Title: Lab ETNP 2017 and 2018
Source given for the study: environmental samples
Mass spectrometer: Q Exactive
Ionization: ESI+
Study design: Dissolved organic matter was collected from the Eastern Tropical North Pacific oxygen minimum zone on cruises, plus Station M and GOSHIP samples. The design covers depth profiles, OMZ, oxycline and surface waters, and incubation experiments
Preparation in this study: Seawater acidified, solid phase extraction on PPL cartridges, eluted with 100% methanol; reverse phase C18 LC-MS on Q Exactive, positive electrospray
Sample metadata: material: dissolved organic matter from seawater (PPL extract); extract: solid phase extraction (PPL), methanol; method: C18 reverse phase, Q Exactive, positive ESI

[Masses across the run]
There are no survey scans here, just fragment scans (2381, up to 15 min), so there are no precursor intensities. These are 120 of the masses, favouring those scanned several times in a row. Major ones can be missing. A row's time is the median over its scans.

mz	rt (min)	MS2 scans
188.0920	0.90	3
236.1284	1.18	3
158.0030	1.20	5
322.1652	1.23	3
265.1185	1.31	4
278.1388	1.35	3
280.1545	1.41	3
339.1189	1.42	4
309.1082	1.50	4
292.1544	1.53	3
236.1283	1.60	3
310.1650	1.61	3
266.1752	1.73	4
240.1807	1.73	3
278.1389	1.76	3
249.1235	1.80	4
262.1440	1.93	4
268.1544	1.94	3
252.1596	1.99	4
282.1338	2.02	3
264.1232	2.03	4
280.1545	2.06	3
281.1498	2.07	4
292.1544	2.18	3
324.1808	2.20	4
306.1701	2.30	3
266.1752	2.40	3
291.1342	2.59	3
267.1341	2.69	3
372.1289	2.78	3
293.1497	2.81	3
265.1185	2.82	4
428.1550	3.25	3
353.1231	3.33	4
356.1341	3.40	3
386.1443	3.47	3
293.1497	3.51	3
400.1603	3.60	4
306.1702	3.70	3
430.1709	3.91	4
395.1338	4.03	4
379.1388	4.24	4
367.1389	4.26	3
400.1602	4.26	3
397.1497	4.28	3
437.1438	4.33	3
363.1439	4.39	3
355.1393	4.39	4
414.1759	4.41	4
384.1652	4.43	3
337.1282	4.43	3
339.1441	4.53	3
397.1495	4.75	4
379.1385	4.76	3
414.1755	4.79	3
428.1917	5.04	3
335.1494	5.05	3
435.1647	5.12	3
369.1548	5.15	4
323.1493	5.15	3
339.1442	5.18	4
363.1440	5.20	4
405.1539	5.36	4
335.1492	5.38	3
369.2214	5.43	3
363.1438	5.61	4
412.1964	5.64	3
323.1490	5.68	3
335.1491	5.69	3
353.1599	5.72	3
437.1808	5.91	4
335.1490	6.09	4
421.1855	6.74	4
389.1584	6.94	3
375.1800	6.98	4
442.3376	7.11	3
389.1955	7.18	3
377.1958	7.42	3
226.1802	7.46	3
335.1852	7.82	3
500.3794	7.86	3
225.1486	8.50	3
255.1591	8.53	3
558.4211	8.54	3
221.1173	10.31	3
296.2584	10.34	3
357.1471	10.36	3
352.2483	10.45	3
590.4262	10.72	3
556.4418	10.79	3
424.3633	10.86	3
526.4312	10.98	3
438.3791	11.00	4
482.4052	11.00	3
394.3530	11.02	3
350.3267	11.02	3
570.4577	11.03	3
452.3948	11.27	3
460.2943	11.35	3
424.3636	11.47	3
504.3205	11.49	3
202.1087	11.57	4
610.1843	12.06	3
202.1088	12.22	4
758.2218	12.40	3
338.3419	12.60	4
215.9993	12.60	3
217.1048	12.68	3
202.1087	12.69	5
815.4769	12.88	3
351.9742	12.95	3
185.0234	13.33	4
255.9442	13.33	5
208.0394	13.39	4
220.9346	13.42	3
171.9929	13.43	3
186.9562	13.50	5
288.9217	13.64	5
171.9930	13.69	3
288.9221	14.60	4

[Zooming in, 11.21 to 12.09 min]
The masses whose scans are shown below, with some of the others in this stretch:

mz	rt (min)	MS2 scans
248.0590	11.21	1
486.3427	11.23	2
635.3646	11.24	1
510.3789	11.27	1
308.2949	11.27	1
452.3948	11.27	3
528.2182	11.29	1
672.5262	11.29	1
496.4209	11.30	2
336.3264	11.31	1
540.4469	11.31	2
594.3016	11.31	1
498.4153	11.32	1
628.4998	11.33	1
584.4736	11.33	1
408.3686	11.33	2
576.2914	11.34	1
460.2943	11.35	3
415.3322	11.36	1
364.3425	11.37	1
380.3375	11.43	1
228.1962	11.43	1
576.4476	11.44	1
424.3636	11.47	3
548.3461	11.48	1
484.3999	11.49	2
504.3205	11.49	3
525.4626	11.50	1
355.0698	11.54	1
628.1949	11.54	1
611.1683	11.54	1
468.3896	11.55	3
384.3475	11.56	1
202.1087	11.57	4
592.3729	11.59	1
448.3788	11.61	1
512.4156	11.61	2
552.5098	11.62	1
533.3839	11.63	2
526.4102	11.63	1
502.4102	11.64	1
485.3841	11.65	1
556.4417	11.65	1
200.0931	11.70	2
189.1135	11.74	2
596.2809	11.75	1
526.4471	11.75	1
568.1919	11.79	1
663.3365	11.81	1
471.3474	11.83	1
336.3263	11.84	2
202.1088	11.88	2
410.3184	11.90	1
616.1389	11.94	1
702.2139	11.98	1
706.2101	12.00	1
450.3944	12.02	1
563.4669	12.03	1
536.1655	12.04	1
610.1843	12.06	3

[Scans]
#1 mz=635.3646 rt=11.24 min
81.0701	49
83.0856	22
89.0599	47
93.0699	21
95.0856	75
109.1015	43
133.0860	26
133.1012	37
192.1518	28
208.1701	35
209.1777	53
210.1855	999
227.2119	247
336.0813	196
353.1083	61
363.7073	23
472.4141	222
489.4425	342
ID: Best ion formula, uncertain: C31H55O13+. Another ion of the same compound would help confirm this. Much of the strong signal is not assigned to this ion.

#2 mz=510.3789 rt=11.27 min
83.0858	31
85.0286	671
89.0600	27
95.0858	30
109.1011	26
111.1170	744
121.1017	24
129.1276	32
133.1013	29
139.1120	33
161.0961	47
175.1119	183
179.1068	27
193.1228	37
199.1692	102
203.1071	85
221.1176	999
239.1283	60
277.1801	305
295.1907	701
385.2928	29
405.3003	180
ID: The ion is C29H52NO6+.
Peak assignments:
m/z 85.0286 C4H5O2+
m/z 111.1170 C8H15+
m/z 161.0961 C11H13O+
m/z 175.1119 C12H15O+
m/z 199.1692 C12H23O2+
m/z 203.1071 C13H15O2+
m/z 221.1176 C13H17O3+
m/z 239.1283 C13H19O4+
m/z 277.1801 C17H25O3+
m/z 295.1907 C17H27O4+
m/z 405.3003 C25H41O4+

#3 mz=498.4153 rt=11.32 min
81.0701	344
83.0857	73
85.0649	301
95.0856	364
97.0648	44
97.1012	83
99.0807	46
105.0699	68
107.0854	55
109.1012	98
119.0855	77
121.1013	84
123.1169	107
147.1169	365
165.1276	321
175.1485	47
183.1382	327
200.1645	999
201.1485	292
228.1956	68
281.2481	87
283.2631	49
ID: Best ion formula, uncertain: C29H56NO5+.
Peak assignments:
m/z 81.0701 C6H9+
m/z 83.0857 C6H11+
m/z 85.0649 C5H9O+
m/z 95.0856 C7H11+
m/z 97.0648 C6H9O+
m/z 97.1012 C7H13+
m/z 99.0807 C6H11O+
m/z 105.0699 C8H9+
m/z 107.0854 C8H11+
m/z 109.1012 C8H13+
m/z 119.0855 C9H11+
m/z 121.1013 C9H13+
m/z 123.1169 C9H15+
m/z 147.1169 C11H15+
m/z 165.1276 C11H17O+
m/z 175.1485 C13H19+
m/z 183.1382 C11H19O2+
m/z 200.1645 C11H22NO2+
m/z 201.1485 C11H21O3+
m/z 228.1956 C13H26NO2+
m/z 281.2481 C18H33O2+
m/z 283.2631 C18H35O2+

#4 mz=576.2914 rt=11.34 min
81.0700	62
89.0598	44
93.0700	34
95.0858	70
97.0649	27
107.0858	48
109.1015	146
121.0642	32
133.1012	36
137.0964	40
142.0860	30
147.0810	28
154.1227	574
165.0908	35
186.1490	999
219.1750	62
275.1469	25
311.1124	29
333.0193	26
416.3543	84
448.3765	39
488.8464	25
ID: Fragments with one fitting formula: 154.1227 C9H16NO+, 109.1015 C8H13+, 95.0858 C7H11+, 81.0700 C6H9+. Tentative formulas, best first: C29H42N3O9+ 0.44. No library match.

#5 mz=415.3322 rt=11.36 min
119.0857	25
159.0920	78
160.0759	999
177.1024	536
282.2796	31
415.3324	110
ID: C26H43N2O2+; most likely C26H42N2O2 as [M+H]+. No structure assigned.
Structure candidates for C26H42N2O2 [M+H]+, most likely first:
C16 0 N-Acyl Serotonin, CCCCCCCCCCCCCCCC(=O)NCCc1c[nH]c2ccc(O)cc12, p=0.09
CCCCCCCCCCCCCCCC(=O)NCCN1Cc2ccccc2C1=O (in silico), p=0.06
not listed, p=0.85
Peak assignments:
m/z 159.0920 C10H11N2+
m/z 160.0759 C10H10NO+
m/z 177.1024 C10H13N2O+
m/z 415.3324 C26H43N2O2+ precursor

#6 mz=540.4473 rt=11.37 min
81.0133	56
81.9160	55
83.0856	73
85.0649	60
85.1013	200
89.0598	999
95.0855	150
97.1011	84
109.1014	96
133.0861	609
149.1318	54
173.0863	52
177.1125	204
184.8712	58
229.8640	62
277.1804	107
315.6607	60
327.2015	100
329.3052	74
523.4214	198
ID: C28H62NO8+; most likely C28H58O8 as [M+NH4]+. No structure assigned. Class: Organooxygen compounds.
Structure candidates for C28H58O8 [M+NH4]+, most likely first:
CCCCCCCCCCCCCCOCCOCCOCCOCCOCCOCCOCCO, p=0.52
not listed, p=0.48
Peak assignments:
m/z 83.0856 C6H11+
m/z 85.0649 C5H9O+
m/z 85.1013 C6H13+
m/z 95.0855 C7H11+
m/z 97.1011 C7H13+
m/z 109.1014 C8H13+
m/z 149.1318 C11H17+
m/z 277.1804 C17H25O3+
m/z 327.2015 C14H31O8+
m/z 523.4214 C28H59O8+ (loss of NH3)

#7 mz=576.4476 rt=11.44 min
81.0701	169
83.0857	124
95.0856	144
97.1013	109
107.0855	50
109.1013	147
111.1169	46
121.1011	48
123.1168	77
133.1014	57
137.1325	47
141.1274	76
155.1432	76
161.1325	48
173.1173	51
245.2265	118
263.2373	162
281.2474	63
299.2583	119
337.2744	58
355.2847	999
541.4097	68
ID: C31H62NO8+; most likely C31H58O8 as [M+NH4]+. No structure assigned.
Peak assignments:
m/z 81.0701 C6H9+
m/z 83.0857 C6H11+
m/z 95.0856 C7H11+
m/z 97.1013 C7H13+
m/z 107.0855 C8H11+
m/z 109.1013 C8H13+
m/z 111.1169 C8H15+
m/z 121.1011 C9H13+
m/z 123.1168 C9H15+
m/z 133.1014 C10H13+
m/z 137.1325 C10H17+
m/z 141.1274 C9H17O+
m/z 155.1432 C10H19O+
m/z 161.1325 C12H17+
m/z 173.1173 C9H17O3+
m/z 245.2265 C18H29+
m/z 263.2373 C18H31O+
m/z 281.2474 C18H33O2+
m/z 299.2583 C18H35O3+
m/z 355.2847 C21H39O4+
m/z 541.4097 C31H57O7+ (loss of H2O + NH3)

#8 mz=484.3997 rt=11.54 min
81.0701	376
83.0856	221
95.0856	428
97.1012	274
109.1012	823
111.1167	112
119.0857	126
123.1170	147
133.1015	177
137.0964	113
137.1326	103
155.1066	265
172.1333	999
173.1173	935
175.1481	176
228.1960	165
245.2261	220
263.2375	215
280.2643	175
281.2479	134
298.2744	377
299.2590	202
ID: Best ion formula, uncertain: C28H54NO5+.
Peak assignments:
m/z 81.0701 C6H9+
m/z 83.0856 C6H11+
m/z 95.0856 C7H11+
m/z 97.1012 C7H13+
m/z 109.1012 C8H13+
m/z 111.1167 C8H15+
m/z 119.0857 C9H11+
m/z 123.1170 C9H15+
m/z 133.1015 C10H13+
m/z 137.0964 C9H13O+
m/z 137.1326 C10H17+
m/z 155.1066 C9H15O2+
m/z 172.1333 C9H18NO2+
m/z 173.1173 C9H17O3+
m/z 175.1481 C13H19+
m/z 228.1960 C13H26NO2+
m/z 245.2261 C18H29+
m/z 263.2375 C18H31O+
m/z 280.2643 C18H34NO+
m/z 281.2479 C18H33O2+
m/z 298.2744 C18H36NO2+
m/z 299.2590 C18H35O3+

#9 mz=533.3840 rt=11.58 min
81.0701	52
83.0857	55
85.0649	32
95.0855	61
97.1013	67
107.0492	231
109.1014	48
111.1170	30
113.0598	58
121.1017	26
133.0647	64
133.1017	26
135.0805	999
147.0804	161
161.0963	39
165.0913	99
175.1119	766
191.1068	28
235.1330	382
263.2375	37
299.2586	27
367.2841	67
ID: Best ion formula, uncertain: C32H53O6+.
Peak assignments:
m/z 81.0701 C6H9+
m/z 83.0857 C6H11+
m/z 95.0855 C7H11+
m/z 97.1013 C7H13+
m/z 107.0492 C7H7O+
m/z 109.1014 C8H13+
m/z 113.0598 C6H9O2+
m/z 133.0647 C9H9O+
m/z 135.0805 C9H11O+
m/z 147.0804 C10H11O+
m/z 165.0913 C10H13O2+
m/z 175.1119 C12H15O+
m/z 235.1330 C14H19O3+
m/z 367.2841 C22H39O4+

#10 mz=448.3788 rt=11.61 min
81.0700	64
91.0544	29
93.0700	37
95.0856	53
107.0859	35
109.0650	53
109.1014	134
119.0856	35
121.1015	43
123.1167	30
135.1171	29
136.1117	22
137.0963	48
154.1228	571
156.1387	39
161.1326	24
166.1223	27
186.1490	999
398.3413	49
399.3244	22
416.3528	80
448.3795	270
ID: Best ion formula, uncertain: C28H50NO3+.
Peak assignments:
m/z 81.0700 C6H9+
m/z 95.0856 C7H11+
m/z 109.0650 C7H9O+
m/z 109.1014 C8H13+
m/z 121.1015 C9H13+
m/z 137.0963 C9H13O+
m/z 154.1228 C9H16NO+
m/z 186.1490 C10H20NO2+
m/z 398.3413 C27H44NO+
m/z 416.3528 C27H46NO2+ (loss of CH4O)
m/z 448.3795 C28H50NO3+ precursor

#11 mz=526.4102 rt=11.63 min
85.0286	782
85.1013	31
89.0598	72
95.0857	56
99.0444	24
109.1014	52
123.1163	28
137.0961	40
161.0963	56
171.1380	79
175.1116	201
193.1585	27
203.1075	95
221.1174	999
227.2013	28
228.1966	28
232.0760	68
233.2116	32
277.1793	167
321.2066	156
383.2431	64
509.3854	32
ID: C30H56NO6+; most likely C30H52O6 as [M+NH4]+. No structure assigned.
Peak assignments:
m/z 85.0286 C4H5O2+
m/z 95.0857 C7H11+
m/z 109.1014 C8H13+
m/z 137.0961 C9H13O+
m/z 161.0963 C11H13O+
m/z 171.1380 C10H19O2+
m/z 175.1116 C12H15O+
m/z 203.1075 C13H15O2+
m/z 221.1174 C13H17O3+
m/z 277.1793 C17H25O3+
m/z 383.2431 C21H35O6+

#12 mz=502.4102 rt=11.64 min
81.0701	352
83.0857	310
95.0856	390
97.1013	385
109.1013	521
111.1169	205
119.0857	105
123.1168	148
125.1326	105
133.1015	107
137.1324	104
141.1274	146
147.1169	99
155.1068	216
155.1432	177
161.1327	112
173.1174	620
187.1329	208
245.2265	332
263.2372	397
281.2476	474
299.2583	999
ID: The ion is C28H56NO6+.
Peak assignments:
m/z 81.0701 C6H9+
m/z 83.0857 C6H11+
m/z 95.0856 C7H11+
m/z 97.1013 C7H13+
m/z 109.1013 C8H13+
m/z 111.1169 C8H15+
m/z 119.0857 C9H11+
m/z 123.1168 C9H15+
m/z 125.1326 C9H17+
m/z 133.1015 C10H13+
m/z 137.1324 C10H17+
m/z 141.1274 C9H17O+
m/z 147.1169 C11H15+
m/z 155.1068 C9H15O2+
m/z 155.1432 C10H19O+
m/z 161.1327 C12H17+
m/z 173.1174 C9H17O3+
m/z 187.1329 C10H19O3+
m/z 245.2265 C18H29+
m/z 263.2372 C18H31O+
m/z 281.2476 C18H33O2+
m/z 299.2583 C18H35O3+

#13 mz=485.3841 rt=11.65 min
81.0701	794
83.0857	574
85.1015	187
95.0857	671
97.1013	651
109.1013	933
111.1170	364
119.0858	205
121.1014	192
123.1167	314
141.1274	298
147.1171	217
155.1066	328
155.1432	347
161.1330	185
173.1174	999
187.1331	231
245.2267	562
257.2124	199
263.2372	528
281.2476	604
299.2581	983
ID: The ion is C28H53O6+. Another ion of the same compound would help confirm this.
Peak assignments:
m/z 81.0701 C6H9+
m/z 83.0857 C6H11+
m/z 85.1015 C6H13+
m/z 95.0857 C7H11+
m/z 97.1013 C7H13+
m/z 109.1013 C8H13+
m/z 111.1170 C8H15+
m/z 119.0858 C9H11+
m/z 121.1014 C9H13+
m/z 123.1167 C9H15+
m/z 141.1274 C9H17O+
m/z 147.1171 C11H15+
m/z 155.1066 C9H15O2+
m/z 155.1432 C10H19O+
m/z 161.1330 C12H17+
m/z 173.1174 C9H17O3+
m/z 187.1331 C10H19O3+
m/z 245.2267 C18H29+
m/z 263.2372 C18H31O+
m/z 281.2476 C18H33O2+
m/z 299.2581 C18H35O3+

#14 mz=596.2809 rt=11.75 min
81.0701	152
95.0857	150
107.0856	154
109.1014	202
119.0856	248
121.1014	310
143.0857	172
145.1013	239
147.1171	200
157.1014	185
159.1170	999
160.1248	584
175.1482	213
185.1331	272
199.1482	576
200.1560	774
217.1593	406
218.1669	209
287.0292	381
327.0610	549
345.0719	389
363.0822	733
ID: Fragments with one fitting formula: 159.1170 C12H15+, 157.1014 C12H13+, 147.1171 C11H15+, 145.1013 C11H13+, 143.0857 C11H11+, 121.1014 C9H13+, 119.0856 C9H11+, 109.1014 C8H13+, 107.0856 C8H11+, 95.0857 C7H11+, 81.0701 C6H9+. Tentative formulas, best first: C28H42N3O11+ 0.20. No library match.

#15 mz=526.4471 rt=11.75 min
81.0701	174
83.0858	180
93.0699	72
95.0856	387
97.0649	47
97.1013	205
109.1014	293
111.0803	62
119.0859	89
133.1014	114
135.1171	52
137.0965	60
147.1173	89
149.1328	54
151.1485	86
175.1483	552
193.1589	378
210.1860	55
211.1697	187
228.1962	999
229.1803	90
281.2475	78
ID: The ion is C31H60NO5+. Class: Carboxylic acids and derivatives. This scan alone may not settle the call.
Peak assignments:
m/z 81.0701 C6H9+
m/z 83.0858 C6H11+
m/z 93.0699 C7H9+
m/z 95.0856 C7H11+
m/z 97.0649 C6H9O+
m/z 97.1013 C7H13+
m/z 109.1014 C8H13+
m/z 111.0803 C7H11O+
m/z 119.0859 C9H11+
m/z 133.1014 C10H13+
m/z 135.1171 C10H15+
m/z 137.0965 C9H13O+
m/z 147.1173 C11H15+
m/z 149.1328 C11H17+
m/z 151.1485 C11H19+
m/z 175.1483 C13H19+
m/z 193.1589 C13H21O+
m/z 210.1860 C13H24NO+
m/z 211.1697 C13H23O2+
m/z 228.1962 C13H26NO2+
m/z 229.1803 C13H25O3+
m/z 281.2475 C18H33O2+

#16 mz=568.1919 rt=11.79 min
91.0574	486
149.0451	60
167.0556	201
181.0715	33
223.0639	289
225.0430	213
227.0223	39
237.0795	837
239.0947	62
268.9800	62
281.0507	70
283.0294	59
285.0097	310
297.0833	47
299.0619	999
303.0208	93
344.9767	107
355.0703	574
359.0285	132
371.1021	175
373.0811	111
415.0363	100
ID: Likely siloxane background ion.

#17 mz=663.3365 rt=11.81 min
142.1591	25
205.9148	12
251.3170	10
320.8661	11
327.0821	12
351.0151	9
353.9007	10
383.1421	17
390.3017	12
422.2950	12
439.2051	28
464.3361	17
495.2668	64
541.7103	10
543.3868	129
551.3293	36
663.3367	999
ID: Best ion formula, uncertain: C31H47N6O10+. This spectrum alone may not be enough to confirm it.

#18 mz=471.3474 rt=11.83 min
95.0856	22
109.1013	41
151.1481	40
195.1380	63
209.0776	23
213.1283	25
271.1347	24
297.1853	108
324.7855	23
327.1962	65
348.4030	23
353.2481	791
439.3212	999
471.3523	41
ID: The ion is C30H47O4+.
Peak assignments:
m/z 109.1013 C8H13+
m/z 195.1380 C12H19O2+
m/z 297.1853 C20H25O2+
m/z 327.1962 C21H27O3+
m/z 353.2481 C24H33O2+
m/z 439.3212 C29H43O3+ (loss of CH4O)
m/z 471.3523 C30H47O4+ precursor

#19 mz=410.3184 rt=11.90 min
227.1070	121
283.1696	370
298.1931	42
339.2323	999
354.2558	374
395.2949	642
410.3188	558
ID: Neutral losses: C4H8 to 354.2558. Tentative formulas, best first: C24H45NO2P+ 0.09. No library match.

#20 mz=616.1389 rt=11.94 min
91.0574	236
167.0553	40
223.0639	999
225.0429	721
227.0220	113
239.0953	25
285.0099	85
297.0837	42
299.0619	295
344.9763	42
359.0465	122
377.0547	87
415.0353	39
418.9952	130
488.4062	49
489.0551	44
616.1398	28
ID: Likely siloxane background ion.

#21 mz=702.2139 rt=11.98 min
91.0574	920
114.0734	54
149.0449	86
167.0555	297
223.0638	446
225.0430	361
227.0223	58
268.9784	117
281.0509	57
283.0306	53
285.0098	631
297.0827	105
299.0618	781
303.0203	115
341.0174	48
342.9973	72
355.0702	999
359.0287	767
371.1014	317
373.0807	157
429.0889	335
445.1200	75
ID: Likely siloxane background ion.

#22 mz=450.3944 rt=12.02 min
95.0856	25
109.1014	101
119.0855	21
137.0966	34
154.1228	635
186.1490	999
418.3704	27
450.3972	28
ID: The ion is C28H52NO3+. Class: Fatty Acyls.
Peak assignments:
m/z 109.1014 C8H13+
m/z 154.1228 C9H16NO+
m/z 186.1490 C10H20NO2+
m/z 450.3972 C28H52NO3+ precursor

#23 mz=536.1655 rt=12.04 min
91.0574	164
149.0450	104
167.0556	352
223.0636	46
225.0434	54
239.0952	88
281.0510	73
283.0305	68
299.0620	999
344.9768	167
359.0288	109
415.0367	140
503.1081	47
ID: Likely siloxane background ion.

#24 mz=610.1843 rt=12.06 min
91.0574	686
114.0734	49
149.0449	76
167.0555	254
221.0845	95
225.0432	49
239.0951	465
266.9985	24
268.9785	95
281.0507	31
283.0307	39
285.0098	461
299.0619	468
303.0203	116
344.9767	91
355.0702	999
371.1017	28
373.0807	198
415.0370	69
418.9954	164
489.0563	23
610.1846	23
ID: Likely siloxane background ion.

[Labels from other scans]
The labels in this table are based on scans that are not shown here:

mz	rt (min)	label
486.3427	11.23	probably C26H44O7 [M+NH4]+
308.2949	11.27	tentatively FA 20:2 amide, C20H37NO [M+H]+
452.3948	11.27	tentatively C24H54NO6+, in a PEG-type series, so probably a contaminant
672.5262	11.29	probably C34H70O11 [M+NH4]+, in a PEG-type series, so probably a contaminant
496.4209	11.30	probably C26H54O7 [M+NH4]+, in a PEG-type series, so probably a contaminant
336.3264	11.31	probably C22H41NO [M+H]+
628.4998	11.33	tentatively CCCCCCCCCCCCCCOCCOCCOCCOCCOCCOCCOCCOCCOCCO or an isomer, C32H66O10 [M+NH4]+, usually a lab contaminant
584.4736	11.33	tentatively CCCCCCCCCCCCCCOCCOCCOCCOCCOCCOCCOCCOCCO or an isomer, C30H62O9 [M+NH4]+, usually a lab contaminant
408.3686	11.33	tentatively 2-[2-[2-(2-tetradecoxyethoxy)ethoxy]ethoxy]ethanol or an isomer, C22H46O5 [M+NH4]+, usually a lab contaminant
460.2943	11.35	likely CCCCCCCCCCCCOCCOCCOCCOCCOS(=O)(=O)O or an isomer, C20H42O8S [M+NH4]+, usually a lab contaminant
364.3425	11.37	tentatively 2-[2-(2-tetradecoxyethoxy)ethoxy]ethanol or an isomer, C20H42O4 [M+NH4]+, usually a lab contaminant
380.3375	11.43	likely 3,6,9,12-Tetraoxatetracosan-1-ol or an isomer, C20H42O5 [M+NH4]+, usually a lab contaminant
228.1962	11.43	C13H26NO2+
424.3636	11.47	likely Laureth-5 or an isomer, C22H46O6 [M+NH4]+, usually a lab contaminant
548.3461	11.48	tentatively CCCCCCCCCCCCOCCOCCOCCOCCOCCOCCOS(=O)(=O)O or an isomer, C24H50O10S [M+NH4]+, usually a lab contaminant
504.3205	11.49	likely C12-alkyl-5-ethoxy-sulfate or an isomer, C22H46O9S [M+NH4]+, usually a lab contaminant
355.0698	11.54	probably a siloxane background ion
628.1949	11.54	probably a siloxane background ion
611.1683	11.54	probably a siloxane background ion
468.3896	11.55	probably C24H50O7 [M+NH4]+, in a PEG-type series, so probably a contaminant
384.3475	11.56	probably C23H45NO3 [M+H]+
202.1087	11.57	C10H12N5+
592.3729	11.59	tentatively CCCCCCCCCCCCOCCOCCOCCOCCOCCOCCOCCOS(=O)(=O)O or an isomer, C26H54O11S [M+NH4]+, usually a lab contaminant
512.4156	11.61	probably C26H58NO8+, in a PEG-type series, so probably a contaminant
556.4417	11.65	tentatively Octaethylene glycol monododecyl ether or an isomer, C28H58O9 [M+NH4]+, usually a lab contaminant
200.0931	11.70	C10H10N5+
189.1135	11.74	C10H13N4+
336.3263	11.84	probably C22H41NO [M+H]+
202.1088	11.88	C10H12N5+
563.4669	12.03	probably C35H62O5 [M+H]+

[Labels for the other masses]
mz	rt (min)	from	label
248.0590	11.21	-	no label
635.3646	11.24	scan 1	tentatively C31H55O13+ (the spectrum may be mixed)
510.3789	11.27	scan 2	C29H52NO6+
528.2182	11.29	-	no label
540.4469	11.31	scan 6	probably C28H58O8 [M+NH4]+, in a PEG-type series, so probably a contaminant
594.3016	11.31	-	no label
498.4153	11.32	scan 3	tentatively C29H56NO5+
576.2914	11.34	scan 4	no label
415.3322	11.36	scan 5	probably C26H42N2O2 [M+H]+
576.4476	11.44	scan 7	probably C31H58O8 [M+NH4]+
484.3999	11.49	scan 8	tentatively C28H54NO5+
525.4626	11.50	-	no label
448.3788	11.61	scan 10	tentatively C28H50NO3+
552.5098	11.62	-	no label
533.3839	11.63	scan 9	tentatively C32H53O6+
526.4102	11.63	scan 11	probably C30H52O6 [M+NH4]+
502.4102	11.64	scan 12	C28H56NO6+
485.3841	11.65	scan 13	probably C28H53O6+
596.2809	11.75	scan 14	no label
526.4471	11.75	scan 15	probably C31H60NO5+
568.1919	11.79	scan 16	probably a siloxane background ion
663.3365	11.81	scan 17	tentatively C31H47N6O10+
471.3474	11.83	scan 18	C30H47O4+
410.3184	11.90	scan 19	no label
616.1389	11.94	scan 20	probably a siloxane background ion
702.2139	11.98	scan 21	probably a siloxane background ion
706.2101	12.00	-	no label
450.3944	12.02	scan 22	C28H52NO3+
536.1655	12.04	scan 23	probably a siloxane background ion
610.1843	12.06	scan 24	probably a siloxane background ion